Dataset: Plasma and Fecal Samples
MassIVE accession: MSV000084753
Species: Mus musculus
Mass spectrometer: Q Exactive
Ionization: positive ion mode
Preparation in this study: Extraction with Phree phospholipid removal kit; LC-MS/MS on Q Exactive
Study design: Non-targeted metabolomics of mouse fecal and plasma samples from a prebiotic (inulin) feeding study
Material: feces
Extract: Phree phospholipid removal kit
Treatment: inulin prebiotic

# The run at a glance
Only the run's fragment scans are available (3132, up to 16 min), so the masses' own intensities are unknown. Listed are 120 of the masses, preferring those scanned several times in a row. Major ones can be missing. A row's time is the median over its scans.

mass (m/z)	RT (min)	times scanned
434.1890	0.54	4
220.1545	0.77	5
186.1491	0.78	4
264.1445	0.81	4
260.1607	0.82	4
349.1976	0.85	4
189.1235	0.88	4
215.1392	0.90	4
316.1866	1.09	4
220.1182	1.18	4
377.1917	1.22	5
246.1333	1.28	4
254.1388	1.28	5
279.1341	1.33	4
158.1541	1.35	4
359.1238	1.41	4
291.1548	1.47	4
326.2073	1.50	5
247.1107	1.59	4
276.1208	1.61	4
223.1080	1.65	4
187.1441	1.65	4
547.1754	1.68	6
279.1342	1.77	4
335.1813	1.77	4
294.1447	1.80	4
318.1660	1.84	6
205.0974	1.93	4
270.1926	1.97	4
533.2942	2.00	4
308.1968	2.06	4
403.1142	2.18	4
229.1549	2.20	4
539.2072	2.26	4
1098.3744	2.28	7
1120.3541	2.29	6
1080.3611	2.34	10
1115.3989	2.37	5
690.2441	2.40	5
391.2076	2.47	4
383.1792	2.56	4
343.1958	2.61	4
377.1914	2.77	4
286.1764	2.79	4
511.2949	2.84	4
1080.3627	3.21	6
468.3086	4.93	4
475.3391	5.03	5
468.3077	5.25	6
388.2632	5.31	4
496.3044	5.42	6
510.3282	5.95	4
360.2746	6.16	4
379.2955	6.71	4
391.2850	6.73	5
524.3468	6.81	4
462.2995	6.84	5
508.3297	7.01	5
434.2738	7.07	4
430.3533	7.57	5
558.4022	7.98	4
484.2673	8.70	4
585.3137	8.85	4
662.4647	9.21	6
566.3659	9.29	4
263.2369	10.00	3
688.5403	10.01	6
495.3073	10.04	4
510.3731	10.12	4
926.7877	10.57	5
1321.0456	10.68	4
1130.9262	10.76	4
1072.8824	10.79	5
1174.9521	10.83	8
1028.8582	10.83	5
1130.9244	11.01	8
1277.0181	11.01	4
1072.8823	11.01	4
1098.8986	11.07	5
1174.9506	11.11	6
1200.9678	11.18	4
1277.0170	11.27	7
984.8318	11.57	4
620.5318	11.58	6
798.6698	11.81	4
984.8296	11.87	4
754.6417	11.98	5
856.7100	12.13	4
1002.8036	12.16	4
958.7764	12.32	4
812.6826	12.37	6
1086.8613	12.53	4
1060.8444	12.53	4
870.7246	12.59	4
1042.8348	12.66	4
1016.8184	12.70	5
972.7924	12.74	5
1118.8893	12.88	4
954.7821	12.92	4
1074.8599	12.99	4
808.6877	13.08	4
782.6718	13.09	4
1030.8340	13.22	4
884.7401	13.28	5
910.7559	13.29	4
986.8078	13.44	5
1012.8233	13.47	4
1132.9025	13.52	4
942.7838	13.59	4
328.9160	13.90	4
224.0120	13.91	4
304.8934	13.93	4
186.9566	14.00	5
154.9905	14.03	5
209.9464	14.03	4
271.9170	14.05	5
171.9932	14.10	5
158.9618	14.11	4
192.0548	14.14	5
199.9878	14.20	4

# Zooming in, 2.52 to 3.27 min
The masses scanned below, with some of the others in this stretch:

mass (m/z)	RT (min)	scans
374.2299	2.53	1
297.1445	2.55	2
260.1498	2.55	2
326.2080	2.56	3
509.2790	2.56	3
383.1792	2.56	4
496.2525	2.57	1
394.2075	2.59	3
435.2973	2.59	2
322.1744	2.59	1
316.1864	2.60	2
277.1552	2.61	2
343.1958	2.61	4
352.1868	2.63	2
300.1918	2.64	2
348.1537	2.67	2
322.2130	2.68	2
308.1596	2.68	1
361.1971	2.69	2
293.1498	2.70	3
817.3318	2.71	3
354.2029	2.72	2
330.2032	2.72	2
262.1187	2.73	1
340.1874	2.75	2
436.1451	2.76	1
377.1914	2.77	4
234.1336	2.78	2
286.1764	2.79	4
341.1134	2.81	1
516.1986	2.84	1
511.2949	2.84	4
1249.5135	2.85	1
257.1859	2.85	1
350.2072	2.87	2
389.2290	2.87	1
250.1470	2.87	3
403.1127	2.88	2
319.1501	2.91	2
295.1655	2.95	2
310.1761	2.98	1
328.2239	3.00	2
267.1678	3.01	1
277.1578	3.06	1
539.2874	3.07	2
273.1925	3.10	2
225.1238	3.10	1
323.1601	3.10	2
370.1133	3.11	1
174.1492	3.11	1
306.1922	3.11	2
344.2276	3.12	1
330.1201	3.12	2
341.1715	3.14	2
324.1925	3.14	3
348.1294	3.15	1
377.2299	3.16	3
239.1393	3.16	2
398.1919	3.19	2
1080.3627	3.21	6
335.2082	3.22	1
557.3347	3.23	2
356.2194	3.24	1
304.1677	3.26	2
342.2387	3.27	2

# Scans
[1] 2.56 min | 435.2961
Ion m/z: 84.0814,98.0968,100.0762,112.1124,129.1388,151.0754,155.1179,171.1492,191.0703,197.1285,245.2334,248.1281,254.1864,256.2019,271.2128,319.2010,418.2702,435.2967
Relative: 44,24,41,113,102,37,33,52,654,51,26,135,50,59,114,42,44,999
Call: Formula only (level 4): C23H38N4O4, [M+H]+.
Assigned peaks: m/z 435.2967 precursor | m/z 418.2702 C23H36N3O4+ loss of NH3 | m/z 319.2010 C18H27N2O3+ loss of C5H12N2O | m/z 271.2128 C13H27N4O2+ loss of C10H12O2 | m/z 256.2019 C13H26N3O2+ loss of C10H13NO2 | m/z 254.1864 C13H24N3O2+ loss of C10H15NO2 | m/z 248.1281 C14H18NO3+ loss of C9H21N3O | m/z 245.2334 C12H29N4O+ loss of C11H10O3 | m/z 197.1285 C10H17N2O2+ | m/z 191.0703 C11H11O3+ | m/z 171.1492 C9H19N2O+ | m/z 155.1179 C8H15N2O+ | m/z 151.0754 C9H11O2+ | m/z 129.1388 C7H17N2+ | m/z 112.1124 C7H14N+ | m/z 100.0762 C5H10NO+ | m/z 84.0814 C5H10N+

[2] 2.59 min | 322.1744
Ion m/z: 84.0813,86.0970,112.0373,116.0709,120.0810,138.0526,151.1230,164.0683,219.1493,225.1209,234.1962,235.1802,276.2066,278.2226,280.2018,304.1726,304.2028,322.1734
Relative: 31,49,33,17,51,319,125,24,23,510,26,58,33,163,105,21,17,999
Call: Likely formula C14H25N3O4 ([M+Na]+, ion C14H25N3NaO4+).
Assigned peaks: m/z 322.1734 precursor | m/z 235.1802 C14H23N2O+ loss of H2NNaO3 | m/z 225.1209 C9H18N2NaO3+ loss of C5H7NO | m/z 219.1493 C13H19N2O+ | m/z 164.0683 C7H11NNaO2+ loss of C7H14N2O2 | m/z 151.1230 C9H15N2+ loss of C5H10NNaO4 | m/z 138.0526 C5H9NNaO2+ loss of C9H16N2O2 | m/z 120.0810 C8H10N+ | m/z 112.0373 C3H7NNaO2+ | m/z 86.0970 C5H12N+ | m/z 84.0813 C5H10N+

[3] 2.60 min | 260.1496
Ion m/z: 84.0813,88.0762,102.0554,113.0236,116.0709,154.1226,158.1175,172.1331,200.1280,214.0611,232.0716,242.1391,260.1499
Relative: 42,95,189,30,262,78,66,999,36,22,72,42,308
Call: Likely formula C12H21NO5 ([M+H]+, ion C12H22NO5+).
Assigned peaks: m/z 260.1499 precursor | m/z 242.1391 C12H20NO4+ loss of H2O | m/z 172.1331 C9H18NO2+ loss of C3H4O3 | m/z 158.1175 C8H16NO2+ loss of C4H6O3 | m/z 154.1226 C9H16NO+ loss of C3H6O4 | m/z 116.0709 C5H10NO2+ loss of C7H12O3 | m/z 102.0554 C4H8NO2+ loss of C8H14O3 | m/z 88.0762 C4H10NO+ loss of C8H12O4 | m/z 84.0813 C5H10N+ loss of C7H12O5

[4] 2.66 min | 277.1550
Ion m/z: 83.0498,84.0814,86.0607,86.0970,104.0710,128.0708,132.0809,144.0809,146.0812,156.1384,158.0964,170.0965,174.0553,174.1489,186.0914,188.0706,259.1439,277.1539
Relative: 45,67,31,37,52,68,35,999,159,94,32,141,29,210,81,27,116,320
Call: Likely formula C15H20N2O3 ([M+H]+, ion C15H21N2O3+).
Assigned peaks: m/z 277.1539 precursor | m/z 259.1439 C15H19N2O2+ loss of H2O | m/z 186.0914 C12H12NO+ loss of C3H9NO2 | m/z 170.0965 C12H12N+ loss of C3H9NO3 | m/z 156.1384 C9H18NO+ loss of C6H3NO2 | m/z 146.0812 C6H12NO3+ loss of C9H9N | m/z 144.0809 C10H10N+ loss of C5H11NO3 | m/z 128.0708 C6H10NO2+ loss of C9H11NO | m/z 104.0710 C4H10NO2+ loss of C11H11NO | m/z 84.0814 C5H10N+ loss of C10H11NO3 | m/z 83.0498 C5H7O+ loss of C10H14N2O2

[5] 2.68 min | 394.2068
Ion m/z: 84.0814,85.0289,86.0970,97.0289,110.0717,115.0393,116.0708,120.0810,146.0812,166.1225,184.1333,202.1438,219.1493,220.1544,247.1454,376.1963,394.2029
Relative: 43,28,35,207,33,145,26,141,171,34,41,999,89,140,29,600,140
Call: Formula C17H31NO9 ([M+H]+), rings plus double bonds: 3. No structure assigned.
Assigned peaks: m/z 376.1963 C17H30NO8+ loss of H2O | m/z 220.1544 C10H22NO4+ loss of C7H10O5 | m/z 202.1438 C10H20NO3+ loss of C7H12O6 | m/z 184.1333 C10H18NO2+ | m/z 146.0812 C6H12NO3+ | m/z 120.0810 C8H10N+ | m/z 115.0393 C5H7O3+ | m/z 97.0289 C5H5O2+ | m/z 84.0814 C5H10N+

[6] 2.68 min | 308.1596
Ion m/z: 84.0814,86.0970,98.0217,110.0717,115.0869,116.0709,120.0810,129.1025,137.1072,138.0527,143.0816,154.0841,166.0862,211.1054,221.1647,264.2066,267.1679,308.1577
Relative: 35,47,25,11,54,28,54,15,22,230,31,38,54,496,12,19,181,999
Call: Likely formula C13H23N3O4 ([M+Na]+, ion C13H23N3NaO4+).
Assigned peaks: m/z 308.1577 precursor | m/z 211.1054 C8H16N2NaO3+ loss of C5H7NO | m/z 166.0862 C9H12NO2+ loss of C4H11N2NaO2 | m/z 154.0841 C6H13NNaO2+ loss of C7H10N2O2 | m/z 143.0816 C6H11N2O2+ loss of C7H12NNaO2 | m/z 138.0527 C5H9NNaO2+ loss of C8H14N2O2 | m/z 137.1072 C8H13N2+ loss of C5H10NNaO4 | m/z 120.0810 C8H10N+ loss of C5H13N2NaO4 | m/z 116.0709 C5H10NO2+ loss of C8H13N2NaO2 | m/z 115.0869 C5H11N2O+ loss of C8H12NNaO3 | m/z 98.0217 C2H5NNaO2+ | m/z 86.0970 C5H12N+ | m/z 84.0814 C5H10N+

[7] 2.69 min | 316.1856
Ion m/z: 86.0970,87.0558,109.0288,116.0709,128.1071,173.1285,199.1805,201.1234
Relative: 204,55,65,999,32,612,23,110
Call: Likely formula C14H25N3O5 ([M+H]+, ion C14H26N3O5+). Class: Carboxylic acids and derivatives.
Chance of each structure for C14H25N3O5 [M+H]+: Ser-Ile-Pro, CCC(C)C(NC(=O)C(N)CO)C(=O)N1CCCC1C(=O)O, p=0.22 | Ser-Leu-Pro, CC(C)CC(NC(=O)C(N)CO)C(=O)N1CCCC1C(=O)O, p=0.17 | something else, p=0.61
Assigned peaks: m/z 201.1234 C9H17N2O3+ loss of C5H9NO2 | m/z 173.1285 C8H17N2O2+ loss of C6H9NO3 | m/z 116.0709 C5H10NO2+ | m/z 109.0288 C6H5O2+ | m/z 87.0558 C3H7N2O+ | m/z 86.0970 C5H12N+

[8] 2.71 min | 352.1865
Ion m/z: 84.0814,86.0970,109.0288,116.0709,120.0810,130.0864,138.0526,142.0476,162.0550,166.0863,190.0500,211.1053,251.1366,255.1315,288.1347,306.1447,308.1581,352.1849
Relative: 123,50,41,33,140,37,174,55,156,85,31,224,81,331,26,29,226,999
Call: Likely formula C15H27N3O5 ([M+Na]+, ion C15H27N3NaO5+).
Assigned peaks: m/z 352.1849 precursor | m/z 308.1581 C13H23N3NaO4+ loss of C2H4O | m/z 255.1315 C10H20N2NaO4+ loss of C5H7NO | m/z 251.1366 C11H20N2NaO3+ loss of C4H7NO2 | m/z 211.1053 C8H16N2NaO3+ loss of C7H11NO2 | m/z 190.0500 C10H8NO3+ | m/z 166.0863 C9H12NO2+ loss of C6H15N2NaO3 | m/z 162.0550 C9H8NO2+ | m/z 142.0476 C4H9NNaO3+ | m/z 138.0526 C5H9NNaO2+ | m/z 130.0864 C6H12NO2+ | m/z 120.0810 C8H10N+ | m/z 116.0709 C5H10NO2+ | m/z 109.0288 C6H5O2+ | m/z 86.0970 C5H12N+ | m/z 84.0814 C5H10N+

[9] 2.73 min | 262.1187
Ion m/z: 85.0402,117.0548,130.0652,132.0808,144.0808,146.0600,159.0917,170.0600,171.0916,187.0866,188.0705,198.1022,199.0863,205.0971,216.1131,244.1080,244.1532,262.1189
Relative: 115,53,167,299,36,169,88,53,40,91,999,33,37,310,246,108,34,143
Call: The ion is C13H16N3O3+.
Assigned peaks: m/z 262.1189 precursor | m/z 244.1080 C13H14N3O2+ loss of H2O | m/z 216.1131 C12H14N3O+ loss of CH2O2 | m/z 205.0971 C11H13N2O2+ loss of C2H3NO | m/z 188.0705 C11H10NO2+ loss of C2H6N2O | m/z 187.0866 C11H11N2O+ loss of C2H5NO2 | m/z 171.0916 C11H11N2+ loss of C2H5NO3 | m/z 170.0600 C11H8NO+ loss of C2H8N2O2 | m/z 159.0917 C10H11N2+ loss of C3H5NO3 | m/z 146.0600 C9H8NO+ loss of C4H8N2O2 | m/z 132.0808 C9H10N+ loss of C4H6N2O3 | m/z 130.0652 C9H8N+ loss of C4H8N2O3 | m/z 117.0548 C5H9O3+ loss of C8H7N3 | m/z 85.0402 C3H5N2O+ loss of C10H11NO2

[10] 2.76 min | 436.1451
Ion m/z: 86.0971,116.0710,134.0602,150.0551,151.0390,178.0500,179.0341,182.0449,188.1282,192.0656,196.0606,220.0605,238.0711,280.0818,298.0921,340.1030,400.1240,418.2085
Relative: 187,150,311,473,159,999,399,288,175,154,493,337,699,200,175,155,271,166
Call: The ion is C17H26NO12+.
Assigned peaks: m/z 400.1240 C17H22NO10+ loss of 2 H2O | m/z 340.1030 C15H18NO8+ | m/z 298.0921 C13H16NO7+ loss of C4H10O5 | m/z 238.0711 C11H12NO5+ loss of C6H14O7 | m/z 220.0605 C11H10NO4+ | m/z 196.0606 C9H10NO4+ | m/z 192.0656 C10H10NO3+ | m/z 188.1282 C9H18NO3+ | m/z 182.0449 C8H8NO4+ | m/z 179.0341 C9H7O4+ | m/z 178.0500 C9H8NO3+ | m/z 151.0390 C8H7O3+ | m/z 150.0551 C8H8NO2+ | m/z 134.0602 C8H8NO+ | m/z 116.0710 C5H10NO2+ | m/z 86.0971 C5H12N+

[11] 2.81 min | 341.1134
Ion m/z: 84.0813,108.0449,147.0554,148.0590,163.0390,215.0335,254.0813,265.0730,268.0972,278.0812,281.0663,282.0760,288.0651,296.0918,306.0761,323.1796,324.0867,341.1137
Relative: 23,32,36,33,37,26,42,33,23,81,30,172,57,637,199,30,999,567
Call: Ion formula probably C18H17N2O5+.
Assigned peaks: m/z 341.1137 precursor | m/z 324.0867 C18H14NO5+ loss of NH3 | m/z 306.0761 C18H12NO4+ loss of H2O + NH3 | m/z 296.0918 C17H14NO4+ loss of CH3NO | m/z 288.0651 C18H10NO3+ loss of 2 H2O + NH3 | m/z 282.0760 C16H12NO4+ loss of C2H5NO | m/z 278.0812 C17H12NO3+ loss of CH5NO2 | m/z 254.0813 C15H12NO3+ loss of C3H5NO2

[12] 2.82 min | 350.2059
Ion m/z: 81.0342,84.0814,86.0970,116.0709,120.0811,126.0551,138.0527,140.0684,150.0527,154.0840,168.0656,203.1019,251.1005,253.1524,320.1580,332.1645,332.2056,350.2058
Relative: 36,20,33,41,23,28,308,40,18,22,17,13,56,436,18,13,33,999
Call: Likely formula C16H29N3O4 ([M+Na]+, ion C16H29N3NaO4+). Class: Carboxylic acids and derivatives.
Chance of each structure for C16H29N3O4 [M+Na]+: Val-Leu-Pro, CC(C)CC(NC(=O)C(N)C(C)C)C(=O)N1CCCC1C(=O)O, p=0.22 | Val-Ile-Pro, CCC(C)C(NC(=O)C(N)C(C)C)C(=O)N1CCCC1C(=O)O, p=0.14 | something else, p=0.64
Assigned peaks: m/z 350.2058 precursor | m/z 320.1580 C14H23N3NaO4+ loss of C2H6 | m/z 253.1524 C11H22N2NaO3+ loss of C5H7NO | m/z 251.1005 C10H16N2NaO4+ loss of C6H13N | m/z 154.0840 C6H13NNaO2+ loss of C10H16N2O2 | m/z 150.0527 C6H9NNaO2+ | m/z 140.0684 C5H11NNaO2+ | m/z 138.0527 C5H9NNaO2+ | m/z 126.0551 C6H8NO2+ | m/z 120.0811 C8H10N+ | m/z 116.0709 C5H10NO2+ | m/z 86.0970 C5H12N+ | m/z 84.0814 C5H10N+ | m/z 81.0342 C5H5O+

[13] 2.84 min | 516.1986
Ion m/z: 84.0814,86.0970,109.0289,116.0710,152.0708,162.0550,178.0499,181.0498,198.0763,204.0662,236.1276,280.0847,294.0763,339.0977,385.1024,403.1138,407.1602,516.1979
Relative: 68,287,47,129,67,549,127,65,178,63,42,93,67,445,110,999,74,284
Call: By mass alone: 152.0708 C8H10NO2+, 116.0710 C5H10NO2+, 86.0970 C5H12N+, 84.0814 C5H10N+. Commonly read as 86.0970 (leucine or isoleucine immonium), though other structures fit.

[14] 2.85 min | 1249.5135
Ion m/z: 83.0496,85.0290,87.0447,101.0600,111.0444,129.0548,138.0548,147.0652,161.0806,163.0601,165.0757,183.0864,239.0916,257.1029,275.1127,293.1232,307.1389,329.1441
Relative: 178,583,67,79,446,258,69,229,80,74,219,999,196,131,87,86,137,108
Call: By mass alone: 129.0548 C6H9O3+, 111.0444 C6H7O2+, 101.0600 C5H9O2+, 87.0447 C4H7O2+, 85.0290 C4H5O2+, 83.0496 C5H7O+.

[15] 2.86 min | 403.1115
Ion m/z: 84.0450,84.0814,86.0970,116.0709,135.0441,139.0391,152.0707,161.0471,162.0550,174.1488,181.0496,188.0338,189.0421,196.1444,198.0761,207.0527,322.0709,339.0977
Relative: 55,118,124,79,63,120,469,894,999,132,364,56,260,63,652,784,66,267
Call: Level 4: C20H20FN2O4S+.
Assigned peaks: m/z 339.0977 C19H16FN2OS+ loss of CH2O2 + H2O | m/z 322.0709 C19H13FNOS+ | m/z 207.0527 C10H9NO4+• | m/z 198.0761 C9H12NO4+ | m/z 189.0421 C10H7NO3+• | m/z 188.0338 C10H6NO3+ | m/z 181.0496 C9H9O4+ | m/z 162.0550 C9H8NO2+ | m/z 161.0471 C9H7NO2+• | m/z 152.0707 C8H10NO2+ | m/z 139.0391 C7H7O3+ | m/z 135.0441 C8H7O2+ | m/z 116.0709 C5H10NO2+ | m/z 86.0970 C5H12N+ | m/z 84.0814 C5H10N+ | m/z 84.0450 C4H6NO+

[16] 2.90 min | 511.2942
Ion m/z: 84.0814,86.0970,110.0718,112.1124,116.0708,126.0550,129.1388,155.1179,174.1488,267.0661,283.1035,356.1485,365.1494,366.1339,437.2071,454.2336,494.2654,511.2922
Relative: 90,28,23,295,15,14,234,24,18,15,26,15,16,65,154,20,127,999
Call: Best formula C23H44N4O5S as [M+Na]+; not identified further.
Assigned peaks: m/z 511.2922 precursor | m/z 494.2654 C23H41N3NaO5S+ loss of NH3 | m/z 454.2336 C20H37N3NaO5S+ loss of C3H7N | m/z 437.2071 C20H34N2NaO5S+ loss of C3H10N2 | m/z 174.1488 C9H20NO2+ | m/z 155.1179 C8H15N2O+ | m/z 129.1388 C7H17N2+ | m/z 126.0550 C6H8NO2+ | m/z 116.0708 C5H10NO2+ | m/z 112.1124 C7H14N+ | m/z 110.0718 C5H8N3+ | m/z 86.0970 C5H12N+ | m/z 84.0814 C5H10N+

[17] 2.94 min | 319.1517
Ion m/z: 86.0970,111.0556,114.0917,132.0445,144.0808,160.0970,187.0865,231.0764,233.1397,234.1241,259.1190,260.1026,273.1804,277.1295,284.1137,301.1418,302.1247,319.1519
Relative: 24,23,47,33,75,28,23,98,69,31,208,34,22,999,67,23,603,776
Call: Ion formula probably C14H19N6O3+.
Assigned peaks: m/z 319.1519 precursor | m/z 302.1247 C14H16N5O3+ loss of NH3 | m/z 284.1137 C14H14N5O2+ loss of H2O + NH3 | m/z 277.1295 C13H17N4O3+ loss of CH2N2 | m/z 259.1190 C13H15N4O2+ loss of CH4N2O | m/z 233.1397 C12H17N4O+ loss of C2H2N2O2 | m/z 231.0764 C12H11N2O3+ loss of C2H8N4 | m/z 144.0808 C10H10N+ loss of C4H9N5O3 | m/z 114.0917 C6H12NO+

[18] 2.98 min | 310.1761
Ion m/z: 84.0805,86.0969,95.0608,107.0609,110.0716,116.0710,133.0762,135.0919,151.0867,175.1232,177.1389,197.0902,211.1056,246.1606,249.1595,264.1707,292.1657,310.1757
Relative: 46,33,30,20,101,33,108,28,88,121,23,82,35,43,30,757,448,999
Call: Likely formula C15H23N3O4 ([M+H]+, ion C15H24N3O4+).
Assigned peaks: m/z 310.1757 precursor | m/z 292.1657 C15H22N3O3+ loss of H2O | m/z 264.1707 C14H22N3O2+ loss of CH2O2 | m/z 246.1606 C14H20N3O+ loss of CH2O2 + H2O | m/z 175.1232 C11H15N2+ loss of C4H9NO4 | m/z 151.0867 C8H11N2O+ loss of C7H13NO3 | m/z 133.0762 C8H9N2+ loss of C7H15NO4 | m/z 116.0710 C5H10NO2+ loss of C10H14N2O2 | m/z 110.0716 C5H8N3+ | m/z 86.0969 C5H12N+ | m/z 84.0805 C5H10N+

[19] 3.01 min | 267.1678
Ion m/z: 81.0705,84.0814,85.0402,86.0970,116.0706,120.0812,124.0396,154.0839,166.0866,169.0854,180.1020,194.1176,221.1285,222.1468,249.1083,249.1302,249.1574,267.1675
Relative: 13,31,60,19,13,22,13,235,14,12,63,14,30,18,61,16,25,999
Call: Likely formula C12H24N2O3 ([M+Na]+, ion C12H24N2NaO3+).
Chance of each structure for C12H24N2O3 [M+Na]+: Leucylleucine, CC(C)CC(N)C(=O)NC(CC(C)C)C(=O)O, p=0.09 | H-Ile-Leu-OH, CCC(C)C(N)C(=O)NC(CC(C)C)C(=O)O, p=0.06 | something else, p=0.85
Assigned peaks: m/z 267.1675 precursor | m/z 249.1574 C12H22N2NaO2+ loss of H2O | m/z 222.1468 C11H21NNaO2+ loss of CH3NO | m/z 194.1176 C11H16NO2+ | m/z 180.1020 C10H14NO2+ | m/z 169.0854 C9H13O3+ | m/z 166.0866 C9H12NO2+ | m/z 154.0839 C6H13NNaO2+ loss of C6H11NO | m/z 124.0396 C6H6NO2+ | m/z 120.0812 C8H10N+ | m/z 116.0706 C5H10NO2+ loss of C7H14NNaO | m/z 86.0970 C5H12N+ loss of C7H12NNaO3 | m/z 85.0402 C3H5N2O+ loss of C9H19NaO2 | m/z 84.0814 C5H10N+ loss of C7H14NNaO3 | m/z 81.0705 C6H9+ loss of C6H15N2NaO3

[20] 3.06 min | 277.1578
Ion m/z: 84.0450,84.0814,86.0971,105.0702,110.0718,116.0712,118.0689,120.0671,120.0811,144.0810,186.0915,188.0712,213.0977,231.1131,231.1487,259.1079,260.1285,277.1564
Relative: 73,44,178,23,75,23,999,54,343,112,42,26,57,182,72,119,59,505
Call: Formula candidates: C12H25N2O3S+, score 0.76. The first would be C12H24N2O3S as [M+H]+. Assuming C12H25N2O3S+: fragments: 144.0810 C10H10N+, 120.0811 C8H10N+, 118.0689 C5H12NS+, 86.0971 C5H12N+, 84.0814 C5H10N+, 84.0450 C4H6NO+.

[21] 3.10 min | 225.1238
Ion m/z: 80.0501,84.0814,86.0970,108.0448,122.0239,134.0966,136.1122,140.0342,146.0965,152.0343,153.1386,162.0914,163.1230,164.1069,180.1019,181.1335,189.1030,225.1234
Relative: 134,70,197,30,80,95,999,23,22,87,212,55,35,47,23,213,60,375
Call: Likely formula C11H16N2O3 ([M+H]+, ion C11H17N2O3+).
Chance of each structure for C11H16N2O3 [M+H]+: NCCCCCn1c(C=O)ccc1C(=O)O (in silico), p=0.12 | something else, p=0.88
Assigned peaks: m/z 225.1234 precursor | m/z 189.1030 C11H13N2O+ loss of 2 H2O | m/z 181.1335 C10H17N2O+ loss of CO2 | m/z 164.1069 C10H14NO+ loss of CH3NO2 | m/z 162.0914 C10H12NO+ loss of CH5NO2 | m/z 153.1386 C9H17N2+ loss of C2O3 | m/z 152.0343 C7H6NO3+ loss of C4H11N | m/z 136.1122 C9H14N+ loss of C2H3NO3 | m/z 134.0966 C9H12N+ loss of C2H5NO3 | m/z 122.0239 C6H4NO2+ loss of C5H13NO | m/z 86.0970 C5H12N+ loss of C6H5NO3 | m/z 84.0814 C5H10N+ loss of C6H7NO3 | m/z 80.0501 C5H6N+ loss of C6H11NO3

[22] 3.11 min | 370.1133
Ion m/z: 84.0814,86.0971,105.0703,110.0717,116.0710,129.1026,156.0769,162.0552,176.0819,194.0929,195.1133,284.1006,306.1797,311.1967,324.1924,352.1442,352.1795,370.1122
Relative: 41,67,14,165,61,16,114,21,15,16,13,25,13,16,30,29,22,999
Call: By mass alone: 156.0769 C6H10N3O2+, 129.1026 C6H13N2O+, 116.0710 C5H10NO2+, 110.0717 C5H8N3+, 105.0703 C8H9+, 86.0971 C5H12N+, 84.0814 C5H10N+. Commonly read as 110.0717 (histidine immonium), 86.0971 (leucine or isoleucine immonium), 84.0814 (lysine or pipecolate immonium), though other structures fit.

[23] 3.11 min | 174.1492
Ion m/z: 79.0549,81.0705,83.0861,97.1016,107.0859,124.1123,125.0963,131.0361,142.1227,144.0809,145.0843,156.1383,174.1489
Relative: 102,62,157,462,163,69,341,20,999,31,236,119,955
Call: Likely formula C9H19NO2 ([M+H]+, ion C9H20NO2+).
Chance of each structure for C9H19NO2 [M+H]+: methyl 8-aminooctanoate, COC(=O)CCCCCCCN, p=0.26 | 9-aminononanoic acid, NCCCCCCCCC(=O)O, p=0.05 | something else, p=0.69
Assigned peaks: m/z 174.1489 precursor | m/z 156.1383 C9H18NO+ loss of H2O | m/z 142.1227 C8H16NO+ loss of CH4O | m/z 125.0963 C8H13O+ | m/z 124.1123 C8H14N+ | m/z 107.0859 C8H11+ | m/z 97.1016 C7H13+ loss of C2H7NO2 | m/z 83.0861 C6H11+ loss of C3H9NO2 | m/z 81.0705 C6H9+ | m/z 79.0549 C6H7+

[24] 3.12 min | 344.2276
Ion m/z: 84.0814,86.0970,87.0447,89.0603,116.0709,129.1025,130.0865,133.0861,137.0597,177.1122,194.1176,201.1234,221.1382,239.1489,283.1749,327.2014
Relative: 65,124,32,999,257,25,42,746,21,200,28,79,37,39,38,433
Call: The ion is C14H34NO8+.
Assigned peaks: m/z 327.2014 C14H31O8+ loss of NH3 | m/z 177.1122 C8H17O4+ | m/z 133.0861 C6H13O3+ | m/z 89.0603 C4H9O2+

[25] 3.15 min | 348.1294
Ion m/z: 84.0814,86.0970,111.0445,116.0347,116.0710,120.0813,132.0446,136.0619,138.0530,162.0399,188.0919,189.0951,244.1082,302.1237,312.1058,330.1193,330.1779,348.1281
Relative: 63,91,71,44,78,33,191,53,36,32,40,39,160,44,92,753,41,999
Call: Formula only (level 4): C14H21NO9, [M+H]+.
Assigned peaks: m/z 348.1281 precursor | m/z 330.1193 C14H20NO8+ loss of H2O | m/z 302.1237 C13H20NO7+ loss of CH2O2 | m/z 188.0919 C8H14NO4+ loss of C6H8O5 | m/z 162.0399 C5H8NO5+ loss of C9H14O4 | m/z 132.0446 C8H6NO+ | m/z 120.0813 C8H10N+ | m/z 116.0710 C5H10NO2+ | m/z 116.0347 C4H6NO3+ | m/z 111.0445 C6H7O2+ | m/z 86.0970 C5H12N+ | m/z 84.0814 C5H10N+

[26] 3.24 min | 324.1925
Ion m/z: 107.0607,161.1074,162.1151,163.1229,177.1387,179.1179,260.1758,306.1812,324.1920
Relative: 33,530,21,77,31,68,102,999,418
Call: Ion formula probably C16H26N3O4+. Class: Carboxylic acids and derivatives. This scan alone may not settle the call.
Assigned peaks: m/z 324.1920 precursor | m/z 306.1812 C16H24N3O3+ loss of H2O | m/z 260.1758 C15H22N3O+ loss of CH2O2 + H2O | m/z 179.1179 C10H15N2O+ loss of C6H11NO3 | m/z 163.1229 C10H15N2+ loss of C6H11NO4 | m/z 161.1074 C10H13N2+ loss of C6H13NO4

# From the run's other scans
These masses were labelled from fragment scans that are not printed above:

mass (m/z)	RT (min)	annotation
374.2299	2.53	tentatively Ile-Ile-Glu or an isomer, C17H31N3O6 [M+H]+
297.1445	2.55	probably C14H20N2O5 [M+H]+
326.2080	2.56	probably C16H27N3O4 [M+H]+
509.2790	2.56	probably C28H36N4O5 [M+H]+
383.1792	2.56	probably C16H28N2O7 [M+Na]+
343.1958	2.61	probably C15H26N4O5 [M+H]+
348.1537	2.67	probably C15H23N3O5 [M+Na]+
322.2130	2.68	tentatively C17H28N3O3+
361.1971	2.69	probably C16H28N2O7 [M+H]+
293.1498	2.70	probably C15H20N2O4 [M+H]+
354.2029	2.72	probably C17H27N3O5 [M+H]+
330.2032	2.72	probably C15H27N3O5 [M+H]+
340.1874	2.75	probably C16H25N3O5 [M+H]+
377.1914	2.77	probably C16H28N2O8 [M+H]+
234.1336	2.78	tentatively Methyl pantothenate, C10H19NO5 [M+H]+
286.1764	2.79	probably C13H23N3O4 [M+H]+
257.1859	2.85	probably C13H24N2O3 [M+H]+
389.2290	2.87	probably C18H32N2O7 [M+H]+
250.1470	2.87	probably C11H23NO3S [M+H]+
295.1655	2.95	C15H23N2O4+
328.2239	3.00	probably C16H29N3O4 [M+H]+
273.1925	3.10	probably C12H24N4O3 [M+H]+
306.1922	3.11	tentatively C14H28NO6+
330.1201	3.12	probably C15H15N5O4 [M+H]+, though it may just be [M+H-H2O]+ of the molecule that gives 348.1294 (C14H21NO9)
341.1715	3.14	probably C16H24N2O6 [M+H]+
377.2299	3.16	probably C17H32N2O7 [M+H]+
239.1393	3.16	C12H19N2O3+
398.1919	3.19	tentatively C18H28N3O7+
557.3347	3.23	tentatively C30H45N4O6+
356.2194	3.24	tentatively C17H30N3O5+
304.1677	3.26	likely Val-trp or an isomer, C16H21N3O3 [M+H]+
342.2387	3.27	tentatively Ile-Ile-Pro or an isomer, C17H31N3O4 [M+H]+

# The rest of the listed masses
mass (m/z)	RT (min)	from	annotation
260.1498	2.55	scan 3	probably C12H21NO5 [M+H]+
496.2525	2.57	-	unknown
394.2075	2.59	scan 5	probably C17H31NO9 [M+H]+
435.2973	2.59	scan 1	probably C23H38N4O4 [M+H]+
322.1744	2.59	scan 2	probably C14H25N3O4 [M+Na]+
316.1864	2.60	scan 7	probably C14H25N3O5 [M+H]+
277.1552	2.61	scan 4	probably C15H20N2O3 [M+H]+
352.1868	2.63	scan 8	probably C15H27N3O5 [M+Na]+
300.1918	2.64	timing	probably [M+H]+ of the molecule that gives 322.1744 (C14H25N3O4)
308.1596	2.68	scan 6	probably C13H23N3O4 [M+Na]+
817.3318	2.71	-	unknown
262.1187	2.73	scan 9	C13H16N3O3+
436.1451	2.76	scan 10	C17H26NO12+
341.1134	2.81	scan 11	tentatively C18H17N2O5+
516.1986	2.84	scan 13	unknown
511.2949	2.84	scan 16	probably C23H44N4O5S [M+Na]+
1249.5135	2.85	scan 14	unknown
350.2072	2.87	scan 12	probably C16H29N3O4 [M+Na]+
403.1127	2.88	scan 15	C20H20FN2O4S+
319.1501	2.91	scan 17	tentatively C14H19N6O3+
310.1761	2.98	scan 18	probably C15H23N3O4 [M+H]+
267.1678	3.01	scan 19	probably C12H24N2O3 [M+Na]+
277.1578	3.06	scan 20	unknown
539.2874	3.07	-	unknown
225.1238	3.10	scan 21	probably C11H16N2O3 [M+H]+
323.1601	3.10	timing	probably [M+H-H2O]+ of the molecule that gives 341.1715 (C16H24N2O6)
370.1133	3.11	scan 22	unknown
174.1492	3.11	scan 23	probably C9H19NO2 [M+H]+
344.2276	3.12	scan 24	C14H34NO8+
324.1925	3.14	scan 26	tentatively C16H26N3O4+
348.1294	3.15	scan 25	probably C14H21NO9 [M+H]+
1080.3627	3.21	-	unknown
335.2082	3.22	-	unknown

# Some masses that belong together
- At 2.59 min, 2 masses probably come from one molecule, C14H25N3O4: 322.1744 [M+Na]+ and 300.1918 [M+H]+.
- At 3.14 min, 2 masses probably come from one molecule, C16H24N2O6: 341.1715 [M+H]+ and 323.1601 [M+H-H2O]+.